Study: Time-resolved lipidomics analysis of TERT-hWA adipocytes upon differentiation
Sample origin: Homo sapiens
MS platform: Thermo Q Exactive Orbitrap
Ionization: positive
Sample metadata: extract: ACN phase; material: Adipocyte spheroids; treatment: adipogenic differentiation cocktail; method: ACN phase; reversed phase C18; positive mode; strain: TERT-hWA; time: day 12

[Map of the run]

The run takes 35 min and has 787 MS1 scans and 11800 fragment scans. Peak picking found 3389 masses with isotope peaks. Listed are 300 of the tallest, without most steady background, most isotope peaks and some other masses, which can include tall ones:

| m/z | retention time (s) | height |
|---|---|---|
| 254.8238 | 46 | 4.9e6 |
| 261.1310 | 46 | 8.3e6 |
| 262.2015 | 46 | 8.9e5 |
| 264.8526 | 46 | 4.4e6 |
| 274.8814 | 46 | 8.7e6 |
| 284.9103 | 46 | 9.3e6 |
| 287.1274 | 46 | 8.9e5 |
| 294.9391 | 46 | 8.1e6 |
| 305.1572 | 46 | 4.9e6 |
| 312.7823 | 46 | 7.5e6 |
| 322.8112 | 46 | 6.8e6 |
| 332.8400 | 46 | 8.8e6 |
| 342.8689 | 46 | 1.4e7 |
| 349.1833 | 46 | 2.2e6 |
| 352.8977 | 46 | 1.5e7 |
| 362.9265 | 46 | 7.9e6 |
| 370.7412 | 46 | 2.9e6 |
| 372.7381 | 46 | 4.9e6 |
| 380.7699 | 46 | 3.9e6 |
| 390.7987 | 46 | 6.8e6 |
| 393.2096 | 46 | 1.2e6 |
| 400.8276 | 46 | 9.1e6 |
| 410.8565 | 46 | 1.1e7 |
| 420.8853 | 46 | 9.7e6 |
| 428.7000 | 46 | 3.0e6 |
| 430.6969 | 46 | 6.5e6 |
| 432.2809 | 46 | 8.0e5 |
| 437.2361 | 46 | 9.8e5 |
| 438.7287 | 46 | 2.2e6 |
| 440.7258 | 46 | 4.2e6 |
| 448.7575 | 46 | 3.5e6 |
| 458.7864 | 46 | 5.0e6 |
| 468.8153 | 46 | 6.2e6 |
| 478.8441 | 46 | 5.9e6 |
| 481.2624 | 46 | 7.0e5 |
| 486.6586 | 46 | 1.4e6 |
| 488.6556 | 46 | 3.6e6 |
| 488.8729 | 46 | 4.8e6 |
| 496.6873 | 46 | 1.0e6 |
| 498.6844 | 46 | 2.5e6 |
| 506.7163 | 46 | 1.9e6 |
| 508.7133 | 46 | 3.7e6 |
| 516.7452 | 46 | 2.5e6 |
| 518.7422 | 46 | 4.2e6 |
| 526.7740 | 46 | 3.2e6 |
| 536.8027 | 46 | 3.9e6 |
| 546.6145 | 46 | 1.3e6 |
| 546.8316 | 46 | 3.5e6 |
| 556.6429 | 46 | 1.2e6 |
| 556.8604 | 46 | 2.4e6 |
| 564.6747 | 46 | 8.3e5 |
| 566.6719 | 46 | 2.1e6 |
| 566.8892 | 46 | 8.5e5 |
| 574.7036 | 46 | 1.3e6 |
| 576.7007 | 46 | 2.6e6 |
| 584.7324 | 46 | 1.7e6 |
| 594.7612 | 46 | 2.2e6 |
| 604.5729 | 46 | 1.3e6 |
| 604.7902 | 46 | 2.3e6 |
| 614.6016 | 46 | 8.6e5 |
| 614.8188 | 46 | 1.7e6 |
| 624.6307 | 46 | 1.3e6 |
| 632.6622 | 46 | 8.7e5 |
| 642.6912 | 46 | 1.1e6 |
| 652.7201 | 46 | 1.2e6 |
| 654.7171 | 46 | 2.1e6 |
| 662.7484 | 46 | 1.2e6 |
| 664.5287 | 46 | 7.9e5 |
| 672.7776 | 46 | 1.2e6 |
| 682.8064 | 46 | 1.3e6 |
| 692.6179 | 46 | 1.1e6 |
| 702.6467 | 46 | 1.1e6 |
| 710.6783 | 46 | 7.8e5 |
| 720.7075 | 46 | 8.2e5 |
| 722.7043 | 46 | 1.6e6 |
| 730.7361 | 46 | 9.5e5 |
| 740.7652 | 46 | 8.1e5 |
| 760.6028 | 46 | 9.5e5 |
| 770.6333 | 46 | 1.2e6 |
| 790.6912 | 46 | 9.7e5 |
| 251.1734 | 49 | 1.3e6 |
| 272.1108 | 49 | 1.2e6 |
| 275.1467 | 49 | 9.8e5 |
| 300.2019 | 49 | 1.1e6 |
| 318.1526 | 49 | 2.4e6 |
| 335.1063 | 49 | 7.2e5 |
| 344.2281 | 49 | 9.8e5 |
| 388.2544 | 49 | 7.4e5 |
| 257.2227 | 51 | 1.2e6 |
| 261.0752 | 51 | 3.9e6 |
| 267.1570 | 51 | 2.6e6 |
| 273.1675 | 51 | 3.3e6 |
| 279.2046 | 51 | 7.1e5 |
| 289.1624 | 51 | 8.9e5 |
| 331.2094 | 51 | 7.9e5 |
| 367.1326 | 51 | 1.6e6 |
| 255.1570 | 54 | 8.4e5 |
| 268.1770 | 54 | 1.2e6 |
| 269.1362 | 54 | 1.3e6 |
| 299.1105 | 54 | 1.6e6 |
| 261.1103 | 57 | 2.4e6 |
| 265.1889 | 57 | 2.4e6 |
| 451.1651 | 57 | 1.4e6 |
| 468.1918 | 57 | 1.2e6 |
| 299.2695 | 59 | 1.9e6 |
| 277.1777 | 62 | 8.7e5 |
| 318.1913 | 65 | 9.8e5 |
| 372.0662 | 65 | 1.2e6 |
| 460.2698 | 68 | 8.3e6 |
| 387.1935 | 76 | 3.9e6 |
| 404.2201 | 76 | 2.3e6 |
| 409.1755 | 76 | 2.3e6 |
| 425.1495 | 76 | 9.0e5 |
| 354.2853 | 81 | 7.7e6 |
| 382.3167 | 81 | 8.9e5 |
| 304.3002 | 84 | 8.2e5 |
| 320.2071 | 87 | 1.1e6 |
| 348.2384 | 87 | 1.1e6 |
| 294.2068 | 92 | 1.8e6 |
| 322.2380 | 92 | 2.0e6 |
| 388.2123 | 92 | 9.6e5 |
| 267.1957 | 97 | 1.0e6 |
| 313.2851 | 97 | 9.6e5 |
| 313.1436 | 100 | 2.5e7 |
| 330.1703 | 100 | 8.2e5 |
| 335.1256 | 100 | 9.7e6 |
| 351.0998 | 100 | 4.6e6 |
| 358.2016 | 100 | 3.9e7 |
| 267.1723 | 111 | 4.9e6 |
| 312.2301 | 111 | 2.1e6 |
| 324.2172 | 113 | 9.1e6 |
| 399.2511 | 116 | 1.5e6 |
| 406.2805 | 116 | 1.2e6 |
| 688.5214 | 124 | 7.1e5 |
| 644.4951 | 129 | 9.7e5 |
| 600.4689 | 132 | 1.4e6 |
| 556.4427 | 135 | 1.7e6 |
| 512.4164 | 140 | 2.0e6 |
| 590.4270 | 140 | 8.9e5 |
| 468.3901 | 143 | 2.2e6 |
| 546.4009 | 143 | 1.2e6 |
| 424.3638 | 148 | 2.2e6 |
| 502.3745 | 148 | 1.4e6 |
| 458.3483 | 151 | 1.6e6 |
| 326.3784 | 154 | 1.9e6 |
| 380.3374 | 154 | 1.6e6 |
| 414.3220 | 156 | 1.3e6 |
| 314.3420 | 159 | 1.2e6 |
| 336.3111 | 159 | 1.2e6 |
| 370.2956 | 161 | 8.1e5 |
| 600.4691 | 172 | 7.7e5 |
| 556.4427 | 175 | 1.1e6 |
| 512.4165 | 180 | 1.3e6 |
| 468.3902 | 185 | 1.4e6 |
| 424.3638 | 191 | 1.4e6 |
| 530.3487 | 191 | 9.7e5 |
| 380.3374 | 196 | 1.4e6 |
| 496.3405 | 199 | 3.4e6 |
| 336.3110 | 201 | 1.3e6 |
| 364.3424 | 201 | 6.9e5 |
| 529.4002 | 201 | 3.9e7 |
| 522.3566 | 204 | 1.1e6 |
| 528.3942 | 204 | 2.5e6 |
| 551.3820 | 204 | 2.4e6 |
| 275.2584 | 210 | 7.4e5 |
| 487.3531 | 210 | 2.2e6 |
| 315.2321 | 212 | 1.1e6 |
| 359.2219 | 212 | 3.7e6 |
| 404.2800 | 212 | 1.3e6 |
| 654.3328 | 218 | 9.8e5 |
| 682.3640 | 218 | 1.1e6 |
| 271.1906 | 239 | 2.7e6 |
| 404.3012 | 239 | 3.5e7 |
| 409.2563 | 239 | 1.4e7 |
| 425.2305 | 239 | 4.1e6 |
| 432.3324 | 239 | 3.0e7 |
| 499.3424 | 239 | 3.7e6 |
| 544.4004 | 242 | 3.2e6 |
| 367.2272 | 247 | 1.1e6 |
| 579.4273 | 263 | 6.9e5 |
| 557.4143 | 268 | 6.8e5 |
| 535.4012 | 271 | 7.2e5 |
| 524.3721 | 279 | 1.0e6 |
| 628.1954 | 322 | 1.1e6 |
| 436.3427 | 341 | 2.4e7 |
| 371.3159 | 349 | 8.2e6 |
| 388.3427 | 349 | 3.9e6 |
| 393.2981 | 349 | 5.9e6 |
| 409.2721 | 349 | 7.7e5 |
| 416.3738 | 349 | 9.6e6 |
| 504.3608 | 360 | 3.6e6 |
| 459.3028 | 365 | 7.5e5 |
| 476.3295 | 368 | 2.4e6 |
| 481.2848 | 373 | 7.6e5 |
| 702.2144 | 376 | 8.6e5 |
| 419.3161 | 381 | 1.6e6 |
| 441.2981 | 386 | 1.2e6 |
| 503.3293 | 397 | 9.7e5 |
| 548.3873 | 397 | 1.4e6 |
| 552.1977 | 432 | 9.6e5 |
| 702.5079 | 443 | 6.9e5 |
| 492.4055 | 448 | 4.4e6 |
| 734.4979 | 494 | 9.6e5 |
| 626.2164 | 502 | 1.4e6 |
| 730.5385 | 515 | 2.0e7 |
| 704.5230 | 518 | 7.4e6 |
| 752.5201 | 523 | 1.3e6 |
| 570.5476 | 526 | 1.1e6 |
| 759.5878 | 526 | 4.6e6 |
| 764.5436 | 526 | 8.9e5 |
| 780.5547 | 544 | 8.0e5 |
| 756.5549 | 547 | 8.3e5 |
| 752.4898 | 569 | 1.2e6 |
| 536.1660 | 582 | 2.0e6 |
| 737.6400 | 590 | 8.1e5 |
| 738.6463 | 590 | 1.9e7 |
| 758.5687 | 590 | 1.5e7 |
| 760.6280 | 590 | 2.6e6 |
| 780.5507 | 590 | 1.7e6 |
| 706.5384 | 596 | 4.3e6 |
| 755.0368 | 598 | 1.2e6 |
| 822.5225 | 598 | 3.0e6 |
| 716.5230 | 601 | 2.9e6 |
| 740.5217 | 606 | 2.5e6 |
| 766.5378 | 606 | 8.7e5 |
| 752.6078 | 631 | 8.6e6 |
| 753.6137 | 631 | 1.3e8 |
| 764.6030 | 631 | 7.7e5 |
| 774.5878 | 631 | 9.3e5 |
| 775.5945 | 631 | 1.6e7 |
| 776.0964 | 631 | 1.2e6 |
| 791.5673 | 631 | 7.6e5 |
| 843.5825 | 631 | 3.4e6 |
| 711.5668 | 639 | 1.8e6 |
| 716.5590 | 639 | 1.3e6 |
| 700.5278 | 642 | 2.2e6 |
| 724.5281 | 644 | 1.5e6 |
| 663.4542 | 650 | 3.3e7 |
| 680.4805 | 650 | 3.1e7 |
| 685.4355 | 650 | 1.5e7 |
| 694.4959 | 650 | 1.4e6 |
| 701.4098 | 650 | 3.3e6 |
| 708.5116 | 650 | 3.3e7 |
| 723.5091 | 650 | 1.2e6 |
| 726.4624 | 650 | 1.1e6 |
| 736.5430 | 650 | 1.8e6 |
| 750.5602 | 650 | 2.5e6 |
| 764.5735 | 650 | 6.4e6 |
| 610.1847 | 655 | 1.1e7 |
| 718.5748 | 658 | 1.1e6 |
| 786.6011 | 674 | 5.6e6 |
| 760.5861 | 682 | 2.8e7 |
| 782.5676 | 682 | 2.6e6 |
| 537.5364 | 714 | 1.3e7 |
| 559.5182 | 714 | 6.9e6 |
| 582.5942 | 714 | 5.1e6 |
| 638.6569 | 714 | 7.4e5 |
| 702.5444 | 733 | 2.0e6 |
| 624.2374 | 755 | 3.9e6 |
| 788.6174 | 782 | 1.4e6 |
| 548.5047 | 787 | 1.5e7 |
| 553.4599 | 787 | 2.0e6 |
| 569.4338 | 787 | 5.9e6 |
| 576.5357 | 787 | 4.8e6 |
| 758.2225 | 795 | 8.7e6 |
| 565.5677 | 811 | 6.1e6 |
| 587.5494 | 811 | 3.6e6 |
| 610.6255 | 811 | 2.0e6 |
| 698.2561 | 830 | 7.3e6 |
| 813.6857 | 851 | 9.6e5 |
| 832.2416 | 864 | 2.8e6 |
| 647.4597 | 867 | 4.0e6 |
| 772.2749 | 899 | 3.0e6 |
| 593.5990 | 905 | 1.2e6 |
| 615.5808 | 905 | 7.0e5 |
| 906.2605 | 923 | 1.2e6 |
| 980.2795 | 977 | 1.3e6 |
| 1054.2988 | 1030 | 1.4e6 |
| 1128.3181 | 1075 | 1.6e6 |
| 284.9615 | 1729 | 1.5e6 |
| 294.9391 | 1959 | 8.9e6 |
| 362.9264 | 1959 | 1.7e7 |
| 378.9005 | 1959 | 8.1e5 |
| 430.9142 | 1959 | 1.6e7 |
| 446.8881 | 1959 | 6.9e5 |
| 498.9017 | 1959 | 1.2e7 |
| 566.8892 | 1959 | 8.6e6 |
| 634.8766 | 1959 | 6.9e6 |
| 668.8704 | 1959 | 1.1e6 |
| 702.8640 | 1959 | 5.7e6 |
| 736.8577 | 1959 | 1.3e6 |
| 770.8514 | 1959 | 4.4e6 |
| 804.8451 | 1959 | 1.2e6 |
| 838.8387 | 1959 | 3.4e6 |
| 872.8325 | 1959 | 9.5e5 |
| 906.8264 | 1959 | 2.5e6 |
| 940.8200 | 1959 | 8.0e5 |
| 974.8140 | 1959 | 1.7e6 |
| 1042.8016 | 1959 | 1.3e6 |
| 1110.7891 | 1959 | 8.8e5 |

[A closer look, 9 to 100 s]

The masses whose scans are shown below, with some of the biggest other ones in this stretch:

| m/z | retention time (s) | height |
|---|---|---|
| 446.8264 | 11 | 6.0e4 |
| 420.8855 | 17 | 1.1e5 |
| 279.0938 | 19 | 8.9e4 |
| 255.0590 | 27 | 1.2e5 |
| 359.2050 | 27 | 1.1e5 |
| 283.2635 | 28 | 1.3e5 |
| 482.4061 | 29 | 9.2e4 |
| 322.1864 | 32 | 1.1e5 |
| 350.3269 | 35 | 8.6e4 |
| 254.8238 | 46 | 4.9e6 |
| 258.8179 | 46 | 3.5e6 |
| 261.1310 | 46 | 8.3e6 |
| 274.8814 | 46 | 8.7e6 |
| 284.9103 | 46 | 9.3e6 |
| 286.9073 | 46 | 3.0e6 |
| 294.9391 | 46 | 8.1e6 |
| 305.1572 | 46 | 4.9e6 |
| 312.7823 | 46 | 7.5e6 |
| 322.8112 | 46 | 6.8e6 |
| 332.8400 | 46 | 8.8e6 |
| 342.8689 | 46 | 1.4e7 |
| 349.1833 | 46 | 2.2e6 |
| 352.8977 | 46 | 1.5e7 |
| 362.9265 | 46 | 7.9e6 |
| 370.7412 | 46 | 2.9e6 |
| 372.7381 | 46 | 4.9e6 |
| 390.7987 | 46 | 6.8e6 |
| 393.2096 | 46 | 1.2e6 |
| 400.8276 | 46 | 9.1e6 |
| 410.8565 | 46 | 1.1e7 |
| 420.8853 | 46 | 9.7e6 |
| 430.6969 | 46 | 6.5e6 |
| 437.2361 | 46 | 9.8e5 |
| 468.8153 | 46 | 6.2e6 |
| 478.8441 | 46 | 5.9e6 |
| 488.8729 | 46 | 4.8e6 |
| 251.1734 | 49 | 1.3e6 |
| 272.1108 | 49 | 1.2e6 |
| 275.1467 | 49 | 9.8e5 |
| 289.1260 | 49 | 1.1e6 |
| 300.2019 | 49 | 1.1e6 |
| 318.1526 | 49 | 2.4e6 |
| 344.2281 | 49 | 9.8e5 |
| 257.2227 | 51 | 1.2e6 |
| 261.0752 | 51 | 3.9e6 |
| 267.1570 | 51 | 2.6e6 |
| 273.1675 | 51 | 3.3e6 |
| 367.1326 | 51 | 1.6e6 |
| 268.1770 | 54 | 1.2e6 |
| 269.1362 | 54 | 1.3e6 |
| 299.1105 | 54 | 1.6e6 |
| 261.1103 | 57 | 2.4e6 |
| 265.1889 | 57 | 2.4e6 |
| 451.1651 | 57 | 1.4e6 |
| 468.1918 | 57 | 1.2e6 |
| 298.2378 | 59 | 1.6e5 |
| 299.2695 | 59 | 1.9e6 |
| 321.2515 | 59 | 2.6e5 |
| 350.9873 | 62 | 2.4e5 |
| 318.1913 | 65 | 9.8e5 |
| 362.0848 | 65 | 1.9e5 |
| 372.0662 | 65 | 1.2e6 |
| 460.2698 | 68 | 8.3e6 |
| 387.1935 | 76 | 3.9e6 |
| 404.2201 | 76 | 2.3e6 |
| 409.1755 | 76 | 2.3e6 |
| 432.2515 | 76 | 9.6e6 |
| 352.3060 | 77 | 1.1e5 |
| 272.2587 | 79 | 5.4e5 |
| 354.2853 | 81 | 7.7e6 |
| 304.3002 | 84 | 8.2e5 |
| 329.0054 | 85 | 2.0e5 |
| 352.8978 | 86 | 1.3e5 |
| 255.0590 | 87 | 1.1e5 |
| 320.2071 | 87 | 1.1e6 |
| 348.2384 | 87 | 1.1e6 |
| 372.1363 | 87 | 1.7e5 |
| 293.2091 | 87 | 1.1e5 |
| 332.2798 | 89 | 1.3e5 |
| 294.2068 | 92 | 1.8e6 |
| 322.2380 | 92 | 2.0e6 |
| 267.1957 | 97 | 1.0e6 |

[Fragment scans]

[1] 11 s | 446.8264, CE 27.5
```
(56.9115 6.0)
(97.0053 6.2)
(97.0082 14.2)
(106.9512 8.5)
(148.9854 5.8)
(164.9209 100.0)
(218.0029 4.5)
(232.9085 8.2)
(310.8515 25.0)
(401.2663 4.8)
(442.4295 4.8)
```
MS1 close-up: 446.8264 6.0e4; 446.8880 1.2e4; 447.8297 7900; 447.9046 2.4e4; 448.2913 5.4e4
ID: Reads as inorganic or metal-containing ion. Confidence 0.80.

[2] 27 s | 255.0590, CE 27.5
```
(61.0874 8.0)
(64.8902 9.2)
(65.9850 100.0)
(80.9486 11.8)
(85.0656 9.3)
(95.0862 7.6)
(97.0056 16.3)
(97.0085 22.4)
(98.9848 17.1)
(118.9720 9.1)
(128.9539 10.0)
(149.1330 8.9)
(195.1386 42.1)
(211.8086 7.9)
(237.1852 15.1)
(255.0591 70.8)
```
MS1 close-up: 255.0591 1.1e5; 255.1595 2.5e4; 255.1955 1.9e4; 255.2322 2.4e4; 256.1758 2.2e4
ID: Unassigned.

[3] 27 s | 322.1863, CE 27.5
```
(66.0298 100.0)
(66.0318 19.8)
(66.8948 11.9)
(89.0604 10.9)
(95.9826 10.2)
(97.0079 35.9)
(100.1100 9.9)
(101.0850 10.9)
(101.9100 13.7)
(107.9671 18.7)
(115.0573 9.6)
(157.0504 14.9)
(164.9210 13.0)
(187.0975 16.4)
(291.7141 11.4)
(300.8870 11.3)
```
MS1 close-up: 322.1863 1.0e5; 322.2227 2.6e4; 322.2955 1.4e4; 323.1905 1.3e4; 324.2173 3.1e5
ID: Small ions: 89.0604 C4H9O2+.

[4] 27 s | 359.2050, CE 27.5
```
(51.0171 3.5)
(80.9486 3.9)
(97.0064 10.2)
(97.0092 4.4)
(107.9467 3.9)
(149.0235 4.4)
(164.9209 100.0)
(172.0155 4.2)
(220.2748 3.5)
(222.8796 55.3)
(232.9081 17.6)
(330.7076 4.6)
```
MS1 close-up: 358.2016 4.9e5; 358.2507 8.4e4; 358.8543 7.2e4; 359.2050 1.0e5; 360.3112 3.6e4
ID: Tentative composition C21H28NO4+. What was isolated is the M+1 isotope of that ion. The spectrum may be mixed.

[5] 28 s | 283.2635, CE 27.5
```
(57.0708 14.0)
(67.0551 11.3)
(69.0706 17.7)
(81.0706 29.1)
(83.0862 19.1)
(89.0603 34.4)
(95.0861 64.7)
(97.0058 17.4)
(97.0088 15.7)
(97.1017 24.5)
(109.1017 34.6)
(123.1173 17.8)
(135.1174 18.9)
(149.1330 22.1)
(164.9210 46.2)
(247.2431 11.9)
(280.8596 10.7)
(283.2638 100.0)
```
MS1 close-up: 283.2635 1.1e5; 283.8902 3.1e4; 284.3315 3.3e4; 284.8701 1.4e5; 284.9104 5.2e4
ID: C18H35O2+; most likely C18H34O2 as [M+H]+. No structure assigned. Confidence 0.75.
Annotated peaks:
  m/z 283.2638 C18H35O2+ precursor
  m/z 247.2431 C18H31+ loss of 2 H2O
  m/z 149.1330 C11H17+
  m/z 135.1174 C10H15+
  m/z 123.1173 C9H15+
  m/z 109.1017 C8H13+
  m/z 97.1017 C7H13+
  m/z 95.0861 C7H11+
  m/z 83.0862 C6H11+
  m/z 81.0706 C6H9+
  m/z 69.0706 C5H9+
  m/z 67.0551 C5H7+
  m/z 57.0708 C4H9+

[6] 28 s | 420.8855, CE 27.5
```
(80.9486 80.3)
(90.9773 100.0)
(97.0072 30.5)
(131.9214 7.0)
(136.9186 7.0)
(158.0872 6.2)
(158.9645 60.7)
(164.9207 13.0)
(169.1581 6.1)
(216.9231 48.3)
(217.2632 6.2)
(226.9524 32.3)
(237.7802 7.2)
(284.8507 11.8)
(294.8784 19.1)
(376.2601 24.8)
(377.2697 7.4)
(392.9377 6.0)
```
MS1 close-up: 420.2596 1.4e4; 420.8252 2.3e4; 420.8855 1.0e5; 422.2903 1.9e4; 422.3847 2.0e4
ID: Reads as inorganic or metal-containing ion. Confidence 0.80.

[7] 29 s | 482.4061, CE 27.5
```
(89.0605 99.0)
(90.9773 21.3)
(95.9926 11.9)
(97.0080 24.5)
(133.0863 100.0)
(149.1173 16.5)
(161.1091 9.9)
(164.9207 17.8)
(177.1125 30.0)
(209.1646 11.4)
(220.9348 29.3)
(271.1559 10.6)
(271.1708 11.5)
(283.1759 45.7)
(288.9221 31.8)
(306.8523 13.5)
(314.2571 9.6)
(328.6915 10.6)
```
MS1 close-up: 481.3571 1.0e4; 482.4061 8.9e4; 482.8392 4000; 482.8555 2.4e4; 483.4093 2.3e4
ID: C25H56NO7+; most likely C25H52O7 as [M+NH4]+. No structure assigned. This scan alone may not settle the call. Confidence 0.88.
Ranked candidates for C25H52O7 [M+NH4]+:
  CCCCCCCCCCCCCOCCOCCOCCOCCOCCOCCO (0.27)
  CCCCCCCCCCCC(C)OCCOCCOCCOCCOCCOCCO (in silico) (0.03)
  something else (0.70)
Annotated peaks:
  m/z 283.1759 C12H27O7+
  m/z 149.1173 C7H17O3+

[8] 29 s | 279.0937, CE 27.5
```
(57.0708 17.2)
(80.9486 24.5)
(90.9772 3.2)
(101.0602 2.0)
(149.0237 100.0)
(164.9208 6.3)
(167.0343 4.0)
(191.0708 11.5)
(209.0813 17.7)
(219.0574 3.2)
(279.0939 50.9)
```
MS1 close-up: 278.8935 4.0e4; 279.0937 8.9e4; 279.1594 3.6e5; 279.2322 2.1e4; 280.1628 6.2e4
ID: Tentative composition C18H16OP+. Some main peaks are unassigned, so the spectrum may be mixed. The spectrum may be mixed.

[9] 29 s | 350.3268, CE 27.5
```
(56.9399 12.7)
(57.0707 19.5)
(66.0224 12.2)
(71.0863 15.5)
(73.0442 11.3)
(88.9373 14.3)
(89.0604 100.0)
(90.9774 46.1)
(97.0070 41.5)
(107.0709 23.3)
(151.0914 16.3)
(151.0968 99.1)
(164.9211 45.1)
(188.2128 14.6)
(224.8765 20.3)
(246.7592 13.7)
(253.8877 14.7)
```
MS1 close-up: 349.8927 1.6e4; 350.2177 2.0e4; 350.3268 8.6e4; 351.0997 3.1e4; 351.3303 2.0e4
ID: C19H44NO4+; most likely C19H40O4 as [M+NH4]+. No structure assigned. Some main peaks are unassigned, so the spectrum may be mixed.

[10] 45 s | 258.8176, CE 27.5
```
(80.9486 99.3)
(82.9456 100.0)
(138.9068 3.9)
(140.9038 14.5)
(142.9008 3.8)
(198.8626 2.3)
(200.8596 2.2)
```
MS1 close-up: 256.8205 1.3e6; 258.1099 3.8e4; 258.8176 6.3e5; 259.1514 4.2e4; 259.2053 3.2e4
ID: Reads as inorganic or metal-containing ion. Confidence 0.80.

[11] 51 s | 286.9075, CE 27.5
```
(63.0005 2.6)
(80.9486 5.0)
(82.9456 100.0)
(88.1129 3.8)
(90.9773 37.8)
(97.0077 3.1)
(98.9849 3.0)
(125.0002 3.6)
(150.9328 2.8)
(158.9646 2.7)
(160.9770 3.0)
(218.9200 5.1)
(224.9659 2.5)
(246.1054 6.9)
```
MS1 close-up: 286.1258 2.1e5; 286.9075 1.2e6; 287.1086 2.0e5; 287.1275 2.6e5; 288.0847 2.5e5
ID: Reads as inorganic or metal-containing ion. Confidence 0.80.

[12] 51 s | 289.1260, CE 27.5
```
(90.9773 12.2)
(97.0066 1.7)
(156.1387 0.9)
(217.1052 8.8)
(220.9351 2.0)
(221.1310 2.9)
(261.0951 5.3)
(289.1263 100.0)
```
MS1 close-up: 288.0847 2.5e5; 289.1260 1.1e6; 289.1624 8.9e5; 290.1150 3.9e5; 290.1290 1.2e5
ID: The ion is C11H22NaO7+. This ion alone may not settle the call. The spectrum may be mixed.

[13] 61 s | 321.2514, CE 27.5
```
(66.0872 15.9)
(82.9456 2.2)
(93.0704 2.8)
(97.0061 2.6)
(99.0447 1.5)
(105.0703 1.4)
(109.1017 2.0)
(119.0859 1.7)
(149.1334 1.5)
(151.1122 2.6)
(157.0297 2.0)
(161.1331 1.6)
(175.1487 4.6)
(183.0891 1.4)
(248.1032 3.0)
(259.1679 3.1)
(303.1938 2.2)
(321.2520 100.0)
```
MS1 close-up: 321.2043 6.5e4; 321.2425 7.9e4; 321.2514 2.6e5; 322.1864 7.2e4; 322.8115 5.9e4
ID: The ion is C17H34N2NaO2+. This ion alone may not settle the call. The spectrum may be mixed.

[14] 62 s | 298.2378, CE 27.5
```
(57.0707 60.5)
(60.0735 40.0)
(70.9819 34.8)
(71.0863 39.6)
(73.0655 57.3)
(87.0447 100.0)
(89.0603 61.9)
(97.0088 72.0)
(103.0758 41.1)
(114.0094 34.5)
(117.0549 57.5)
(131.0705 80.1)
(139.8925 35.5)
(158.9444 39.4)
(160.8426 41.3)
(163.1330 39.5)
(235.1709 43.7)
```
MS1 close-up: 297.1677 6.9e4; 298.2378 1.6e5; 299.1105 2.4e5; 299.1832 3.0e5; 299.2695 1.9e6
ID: Tentative composition C17H32NO3+. Confidence 0.76.
Annotated peaks:
  m/z 235.1709 C15H23O2+
  m/z 163.1330 C8H19O3+
  m/z 131.0705 C6H11O3+
  m/z 117.0549 C5H9O3+
  m/z 103.0758 C5H11O2+
  m/z 87.0447 C4H7O2+
  m/z 73.0655 C4H9O+
  m/z 71.0863 C5H11+
  m/z 57.0707 C4H9+

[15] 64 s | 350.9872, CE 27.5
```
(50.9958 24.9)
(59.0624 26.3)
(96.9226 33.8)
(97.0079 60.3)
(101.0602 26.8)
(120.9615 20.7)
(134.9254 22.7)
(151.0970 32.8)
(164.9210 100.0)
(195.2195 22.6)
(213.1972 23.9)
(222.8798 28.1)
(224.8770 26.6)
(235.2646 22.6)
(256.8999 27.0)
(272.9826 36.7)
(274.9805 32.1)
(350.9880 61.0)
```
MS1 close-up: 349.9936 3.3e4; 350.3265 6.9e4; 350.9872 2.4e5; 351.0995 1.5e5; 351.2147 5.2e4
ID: Small ions: 101.0602 C5H9O2+. The spectrum may be mixed.

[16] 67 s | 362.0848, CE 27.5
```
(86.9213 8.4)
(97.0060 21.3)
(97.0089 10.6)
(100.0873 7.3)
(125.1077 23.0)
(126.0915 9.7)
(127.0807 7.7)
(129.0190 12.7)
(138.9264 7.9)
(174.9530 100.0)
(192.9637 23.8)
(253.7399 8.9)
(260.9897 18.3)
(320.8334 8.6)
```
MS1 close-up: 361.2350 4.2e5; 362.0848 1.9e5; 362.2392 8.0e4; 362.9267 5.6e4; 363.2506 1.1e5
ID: Small ions: 129.0190 C5H5O4+, 126.0915 C7H12NO+, 125.1077 C7H13N2+, 100.0873 C4H10N3+. The spectrum may be mixed.

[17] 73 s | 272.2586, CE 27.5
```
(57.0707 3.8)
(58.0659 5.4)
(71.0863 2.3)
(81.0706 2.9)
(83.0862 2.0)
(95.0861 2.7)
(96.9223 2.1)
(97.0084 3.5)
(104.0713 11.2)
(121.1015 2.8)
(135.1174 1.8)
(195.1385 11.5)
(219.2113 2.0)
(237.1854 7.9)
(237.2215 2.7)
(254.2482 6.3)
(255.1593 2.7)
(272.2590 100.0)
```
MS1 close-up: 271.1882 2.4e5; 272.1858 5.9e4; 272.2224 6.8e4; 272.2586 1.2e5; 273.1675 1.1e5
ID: Tentative composition C16H34NO2+. Confidence 0.86. The spectrum may be mixed.
Ranked candidates for C16H33NO2 [M+H]+:
  2-(Dodecyldimethylammonio)acetate, CCCCCCCCCCCC[N+](C)(C)CC(=O)[O-] (0.22)
  something else (0.78)
Annotated peaks:
  m/z 272.2590 C16H34NO2+ precursor
  m/z 254.2482 C16H32NO+ loss of H2O
  m/z 237.2215 C16H29O+ loss of H2O + NH3
  m/z 219.2113 C16H27+ loss of 2 H2O + NH3
  m/z 135.1174 C10H15+
  m/z 121.1015 C9H13+
  m/z 104.0713 C4H10NO2+
  m/z 95.0861 C7H11+
  m/z 83.0862 C6H11+
  m/z 81.0706 C6H9+
  m/z 71.0863 C5H11+
  m/z 58.0659 C3H8N+
  m/z 57.0707 C4H9+

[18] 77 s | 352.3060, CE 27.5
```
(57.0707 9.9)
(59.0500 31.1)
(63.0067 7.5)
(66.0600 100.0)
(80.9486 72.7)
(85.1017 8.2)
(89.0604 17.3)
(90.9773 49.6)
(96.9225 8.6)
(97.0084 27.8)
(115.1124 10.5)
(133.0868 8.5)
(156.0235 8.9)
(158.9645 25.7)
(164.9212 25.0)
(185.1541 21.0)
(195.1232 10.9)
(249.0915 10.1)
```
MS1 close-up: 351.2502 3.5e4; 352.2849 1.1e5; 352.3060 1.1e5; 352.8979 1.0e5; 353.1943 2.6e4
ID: Tentative composition C18H42NO5+. This spectrum alone may not be enough to confirm it. Some main peaks are unassigned, so the spectrum may be mixed. The spectrum may be mixed.

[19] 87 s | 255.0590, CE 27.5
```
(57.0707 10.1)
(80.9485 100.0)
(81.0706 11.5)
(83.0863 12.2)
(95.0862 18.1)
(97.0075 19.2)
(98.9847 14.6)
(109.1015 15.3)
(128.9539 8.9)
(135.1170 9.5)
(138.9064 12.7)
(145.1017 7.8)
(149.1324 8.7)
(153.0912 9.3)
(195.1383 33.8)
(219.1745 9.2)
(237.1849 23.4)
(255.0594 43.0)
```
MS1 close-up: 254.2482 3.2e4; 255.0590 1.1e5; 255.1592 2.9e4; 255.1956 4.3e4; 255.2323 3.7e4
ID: Not annotated. The spectrum may be mixed.

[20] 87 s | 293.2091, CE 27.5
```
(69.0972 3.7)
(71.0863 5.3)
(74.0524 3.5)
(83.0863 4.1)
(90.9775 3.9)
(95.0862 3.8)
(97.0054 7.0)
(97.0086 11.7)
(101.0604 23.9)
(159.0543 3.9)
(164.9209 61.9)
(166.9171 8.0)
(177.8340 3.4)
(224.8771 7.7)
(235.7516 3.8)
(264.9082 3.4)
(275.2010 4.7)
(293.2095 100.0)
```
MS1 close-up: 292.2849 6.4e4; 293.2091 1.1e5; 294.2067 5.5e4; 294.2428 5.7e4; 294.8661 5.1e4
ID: Small ions: 101.0604 C5H9O2+, 95.0862 C7H11+. The spectrum may be mixed.

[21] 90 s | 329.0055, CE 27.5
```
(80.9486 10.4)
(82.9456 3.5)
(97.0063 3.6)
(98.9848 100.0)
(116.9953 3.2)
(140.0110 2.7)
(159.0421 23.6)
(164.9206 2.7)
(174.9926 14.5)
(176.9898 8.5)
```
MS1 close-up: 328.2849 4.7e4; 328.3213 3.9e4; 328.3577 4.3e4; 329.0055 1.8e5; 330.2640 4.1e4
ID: Tentative composition C9H19Cl3O4P+. What was isolated is the M+2 isotope of that ion.

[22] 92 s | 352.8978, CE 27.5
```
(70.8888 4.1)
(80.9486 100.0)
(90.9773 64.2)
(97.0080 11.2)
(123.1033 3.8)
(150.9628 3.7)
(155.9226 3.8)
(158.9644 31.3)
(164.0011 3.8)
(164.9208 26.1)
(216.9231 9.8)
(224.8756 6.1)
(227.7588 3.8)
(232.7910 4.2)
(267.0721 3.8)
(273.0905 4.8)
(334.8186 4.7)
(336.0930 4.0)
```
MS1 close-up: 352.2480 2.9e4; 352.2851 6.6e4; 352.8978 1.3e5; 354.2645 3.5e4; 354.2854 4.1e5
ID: Reads as inorganic or metal-containing ion. Confidence 0.80.

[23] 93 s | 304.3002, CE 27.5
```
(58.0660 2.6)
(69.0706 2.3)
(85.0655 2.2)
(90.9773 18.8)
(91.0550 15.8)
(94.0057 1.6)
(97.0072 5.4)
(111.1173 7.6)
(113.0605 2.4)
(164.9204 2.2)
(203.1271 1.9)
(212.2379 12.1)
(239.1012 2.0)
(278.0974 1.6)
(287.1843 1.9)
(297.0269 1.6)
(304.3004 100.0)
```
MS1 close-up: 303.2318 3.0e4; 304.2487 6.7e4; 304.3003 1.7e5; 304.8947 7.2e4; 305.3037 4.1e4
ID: The ion is C21H38N+. Confidence 0.96. Likely class: Benzene and substituted derivatives.
Annotated peaks:
  m/z 304.3004 C21H38N+ precursor
  m/z 212.2379 C14H30N+ loss of C7H8
  m/z 111.1173 C8H15+
  m/z 91.0550 C7H7+
  m/z 69.0706 C5H9+
  m/z 58.0660 C3H8N+

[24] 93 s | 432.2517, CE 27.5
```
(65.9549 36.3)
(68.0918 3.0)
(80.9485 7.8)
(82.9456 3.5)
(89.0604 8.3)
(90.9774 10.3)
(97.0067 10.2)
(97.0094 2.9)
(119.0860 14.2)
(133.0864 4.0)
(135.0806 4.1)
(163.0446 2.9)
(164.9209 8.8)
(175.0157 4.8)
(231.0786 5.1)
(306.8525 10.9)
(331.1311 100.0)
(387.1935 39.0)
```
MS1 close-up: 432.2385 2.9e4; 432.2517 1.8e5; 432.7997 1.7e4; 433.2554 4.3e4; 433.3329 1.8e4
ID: Mass differences fit C2H7N to 387.1935. Small ions: 119.0860 C9H11+, 89.0604 C4H9O2+.

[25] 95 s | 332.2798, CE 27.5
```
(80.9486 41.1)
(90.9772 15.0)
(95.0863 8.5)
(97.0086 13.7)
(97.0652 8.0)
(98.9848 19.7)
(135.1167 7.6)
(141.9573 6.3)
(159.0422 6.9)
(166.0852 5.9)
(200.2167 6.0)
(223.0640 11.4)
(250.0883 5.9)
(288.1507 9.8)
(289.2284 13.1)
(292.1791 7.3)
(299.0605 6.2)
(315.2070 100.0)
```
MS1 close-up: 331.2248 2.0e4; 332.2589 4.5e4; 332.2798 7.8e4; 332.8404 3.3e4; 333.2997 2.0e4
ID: Tentative composition C18H38NO4+. This scan alone may not settle the call. Some main peaks are unassigned, so the spectrum may be mixed. The spectrum may be mixed.

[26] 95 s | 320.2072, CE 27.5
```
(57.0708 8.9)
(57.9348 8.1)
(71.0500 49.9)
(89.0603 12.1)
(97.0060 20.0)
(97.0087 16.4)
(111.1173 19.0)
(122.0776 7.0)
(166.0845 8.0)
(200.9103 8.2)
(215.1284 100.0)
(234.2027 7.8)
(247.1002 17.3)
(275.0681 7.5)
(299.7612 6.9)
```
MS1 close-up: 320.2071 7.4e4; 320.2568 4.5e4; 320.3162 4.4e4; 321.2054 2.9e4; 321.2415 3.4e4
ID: [M+NH4]+ of C15H26O6, probably Tributyrin (C4:0), CCCC(=O)OCC(COC(=O)CCC)OC(=O)CCC. This scan alone may not settle the call. Confidence 0.75. The spectrum may be mixed.
Ranked candidates for C15H26O6 [M+NH4]+:
  Tributyrin (C4:0), CCCC(=O)OCC(COC(=O)CCC)OC(=O)CCC (0.75)
  2,3-bis(2-methylpropanoyloxy)propyl 2-methylpropanoate, CC(C)C(=O)OCC(COC(=O)C(C)C)OC(=O)C(C)C (0.04)
  something else (0.21)
Annotated peaks:
  m/z 215.1284 C11H19O4+
  m/z 111.1173 C8H15+
  m/z 89.0603 C4H9O2+ (*OC(=O)CCC)
  m/z 71.0500 C4H7O+ (*C(=O)CCC)
  m/z 57.0708 C4H9+

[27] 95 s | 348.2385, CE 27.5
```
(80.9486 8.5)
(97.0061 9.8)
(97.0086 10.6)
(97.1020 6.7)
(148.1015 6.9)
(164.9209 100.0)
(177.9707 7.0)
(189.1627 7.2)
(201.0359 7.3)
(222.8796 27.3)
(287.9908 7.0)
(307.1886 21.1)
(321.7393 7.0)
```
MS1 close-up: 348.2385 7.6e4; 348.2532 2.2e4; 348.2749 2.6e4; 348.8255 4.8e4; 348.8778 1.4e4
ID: Tentative composition C17H34NO6+. This spectrum alone may not be enough to confirm it. Some main peaks are unassigned, so the spectrum may be mixed. The spectrum may be mixed.

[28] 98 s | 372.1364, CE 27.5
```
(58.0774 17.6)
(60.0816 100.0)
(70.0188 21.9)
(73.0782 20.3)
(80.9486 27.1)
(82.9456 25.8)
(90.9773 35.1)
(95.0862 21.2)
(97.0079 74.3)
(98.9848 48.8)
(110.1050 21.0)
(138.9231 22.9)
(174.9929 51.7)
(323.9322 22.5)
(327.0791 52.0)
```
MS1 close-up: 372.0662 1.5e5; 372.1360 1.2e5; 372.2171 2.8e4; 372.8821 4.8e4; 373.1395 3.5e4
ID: Mass differences fit C2H7N to 327.0791. Small ions: 95.0862 C7H11+. The spectrum may be mixed.

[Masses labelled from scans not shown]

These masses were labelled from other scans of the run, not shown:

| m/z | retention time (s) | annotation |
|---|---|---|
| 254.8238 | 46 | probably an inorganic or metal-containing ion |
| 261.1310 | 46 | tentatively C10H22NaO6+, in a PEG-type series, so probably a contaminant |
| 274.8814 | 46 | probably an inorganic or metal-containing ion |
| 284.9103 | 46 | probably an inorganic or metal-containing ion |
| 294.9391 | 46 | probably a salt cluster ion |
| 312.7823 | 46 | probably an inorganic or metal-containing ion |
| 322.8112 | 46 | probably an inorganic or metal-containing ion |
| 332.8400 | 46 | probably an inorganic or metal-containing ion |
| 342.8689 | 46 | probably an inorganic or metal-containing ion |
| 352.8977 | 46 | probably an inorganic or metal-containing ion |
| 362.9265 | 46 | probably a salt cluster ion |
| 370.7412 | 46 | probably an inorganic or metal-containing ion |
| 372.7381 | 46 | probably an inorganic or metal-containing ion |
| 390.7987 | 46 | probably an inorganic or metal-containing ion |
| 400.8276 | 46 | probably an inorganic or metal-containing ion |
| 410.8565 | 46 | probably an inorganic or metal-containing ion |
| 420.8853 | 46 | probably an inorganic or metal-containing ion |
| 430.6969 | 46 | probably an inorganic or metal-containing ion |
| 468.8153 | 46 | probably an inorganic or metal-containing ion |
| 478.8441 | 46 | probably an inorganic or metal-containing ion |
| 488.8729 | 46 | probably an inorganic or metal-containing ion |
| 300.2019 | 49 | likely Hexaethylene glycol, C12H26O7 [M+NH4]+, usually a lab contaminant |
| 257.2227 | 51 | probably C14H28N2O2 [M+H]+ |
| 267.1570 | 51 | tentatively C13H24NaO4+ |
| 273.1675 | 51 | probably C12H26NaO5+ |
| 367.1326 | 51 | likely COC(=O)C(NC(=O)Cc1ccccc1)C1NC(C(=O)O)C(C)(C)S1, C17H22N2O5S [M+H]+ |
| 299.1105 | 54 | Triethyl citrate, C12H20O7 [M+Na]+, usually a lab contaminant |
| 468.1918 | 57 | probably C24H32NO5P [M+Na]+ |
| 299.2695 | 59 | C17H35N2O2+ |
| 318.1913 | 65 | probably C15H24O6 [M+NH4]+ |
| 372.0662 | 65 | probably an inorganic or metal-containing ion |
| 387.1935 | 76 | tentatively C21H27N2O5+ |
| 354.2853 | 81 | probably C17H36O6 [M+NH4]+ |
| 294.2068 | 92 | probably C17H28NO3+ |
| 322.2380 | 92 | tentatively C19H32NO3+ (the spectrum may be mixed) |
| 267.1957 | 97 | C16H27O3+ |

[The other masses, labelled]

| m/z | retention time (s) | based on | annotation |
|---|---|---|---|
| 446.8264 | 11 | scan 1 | probably an inorganic or metal-containing ion |
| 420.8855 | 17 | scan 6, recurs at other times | probably an inorganic or metal-containing ion (perhaps background, or a peak's tail) |
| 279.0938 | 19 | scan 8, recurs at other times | tentatively C18H16OP+ (the spectrum may be mixed) (perhaps background, or a peak's tail) |
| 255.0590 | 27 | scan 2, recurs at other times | not assigned (perhaps background, or a peak's tail) |
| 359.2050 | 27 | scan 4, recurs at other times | perhaps an isotope peak of C21H28NO4+ (perhaps background, or a peak's tail) |
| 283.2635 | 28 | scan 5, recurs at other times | probably C18H34O2 [M+H]+ (perhaps background, or a peak's tail) |
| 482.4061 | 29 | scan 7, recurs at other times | probably C25H52O7 [M+NH4]+ (perhaps background, or a peak's tail) |
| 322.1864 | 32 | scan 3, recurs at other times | not assigned (perhaps background, or a peak's tail) |
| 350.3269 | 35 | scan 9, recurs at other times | probably C19H40O4 [M+NH4]+ (the spectrum may be mixed) (perhaps background, or a peak's tail) |
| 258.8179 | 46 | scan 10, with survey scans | probably an isotope peak of 256.8208 |
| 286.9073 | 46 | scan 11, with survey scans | probably an isotope peak of 284.9103 |
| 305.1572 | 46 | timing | probably [M+Na]+ of the molecule that gives 300.2019 (likely Hexaethylene glycol), usually a lab contaminant |
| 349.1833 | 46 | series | likely a PEG-type polymer or detergent, one of a series with steps of C2H4O |
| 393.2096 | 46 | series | likely a PEG-type polymer or detergent, one of a series with steps of C2H4O |
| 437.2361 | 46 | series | likely a PEG-type polymer or detergent, one of a series with steps of C2H4O |
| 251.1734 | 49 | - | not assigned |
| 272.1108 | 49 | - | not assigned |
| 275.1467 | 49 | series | likely a PEG-type polymer or detergent, one of a series with steps of C2H4O |
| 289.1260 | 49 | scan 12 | probably C11H22NaO7+ (the spectrum may be mixed) |
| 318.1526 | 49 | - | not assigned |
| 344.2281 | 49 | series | likely a PEG-type polymer or detergent, one of a series with steps of C2H4O |
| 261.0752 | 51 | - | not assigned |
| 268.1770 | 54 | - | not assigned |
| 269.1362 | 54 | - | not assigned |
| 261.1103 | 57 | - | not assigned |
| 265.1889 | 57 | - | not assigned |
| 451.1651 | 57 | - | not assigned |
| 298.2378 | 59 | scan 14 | tentatively C17H32NO3+ |
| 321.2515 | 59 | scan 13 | probably C17H34N2NaO2+ (the spectrum may be mixed) |
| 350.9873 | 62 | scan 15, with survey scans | probably an isotope peak of 348.9902 |
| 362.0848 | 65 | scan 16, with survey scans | probably an isotope peak of 360.0877 |
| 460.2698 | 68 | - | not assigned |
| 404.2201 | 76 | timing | probably [M+NH4]+ of the molecule that gives 387.1935 (tentatively C21H26N2O5) |
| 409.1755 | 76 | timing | probably [M+Na]+ of the molecule that gives 387.1935 (tentatively C21H26N2O5) |
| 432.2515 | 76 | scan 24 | not assigned |
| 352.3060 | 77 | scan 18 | tentatively C18H42NO5+ (the spectrum may be mixed) |
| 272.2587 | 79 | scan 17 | tentatively C16H34NO2+ (the spectrum may be mixed) |
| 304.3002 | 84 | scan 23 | C21H38N+ |
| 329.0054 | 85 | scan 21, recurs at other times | perhaps an isotope peak of C9H19Cl3O4P+ (perhaps background, or a peak's tail) |
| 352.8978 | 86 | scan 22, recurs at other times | probably an inorganic or metal-containing ion (perhaps background, or a peak's tail) |
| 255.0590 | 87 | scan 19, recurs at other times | not assigned (perhaps background, or a peak's tail) |
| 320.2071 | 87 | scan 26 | likely Tributyrin (C4:0), C15H26O6 [M+NH4]+ (the spectrum may be mixed) |
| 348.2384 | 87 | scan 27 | tentatively C17H34NO6+ (the spectrum may be mixed) |
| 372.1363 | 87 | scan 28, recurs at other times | not assigned (perhaps background, or a peak's tail) |
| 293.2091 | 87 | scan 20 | not assigned |
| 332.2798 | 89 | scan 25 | tentatively C18H38NO4+ (the spectrum may be mixed) |

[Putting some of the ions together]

- At 49 s, 2 masses probably come from one molecule, likely Hexaethylene glycol (C12H26O7), usually a lab contaminant: 300.2019 [M+NH4]+ and 305.1572 [M+Na]+.
- At 76 s, 3 masses probably come from one molecule, C21H26N2O5: 387.1935 [M+H]+, 409.1755 [M+Na]+ and 404.2201 [M+NH4]+.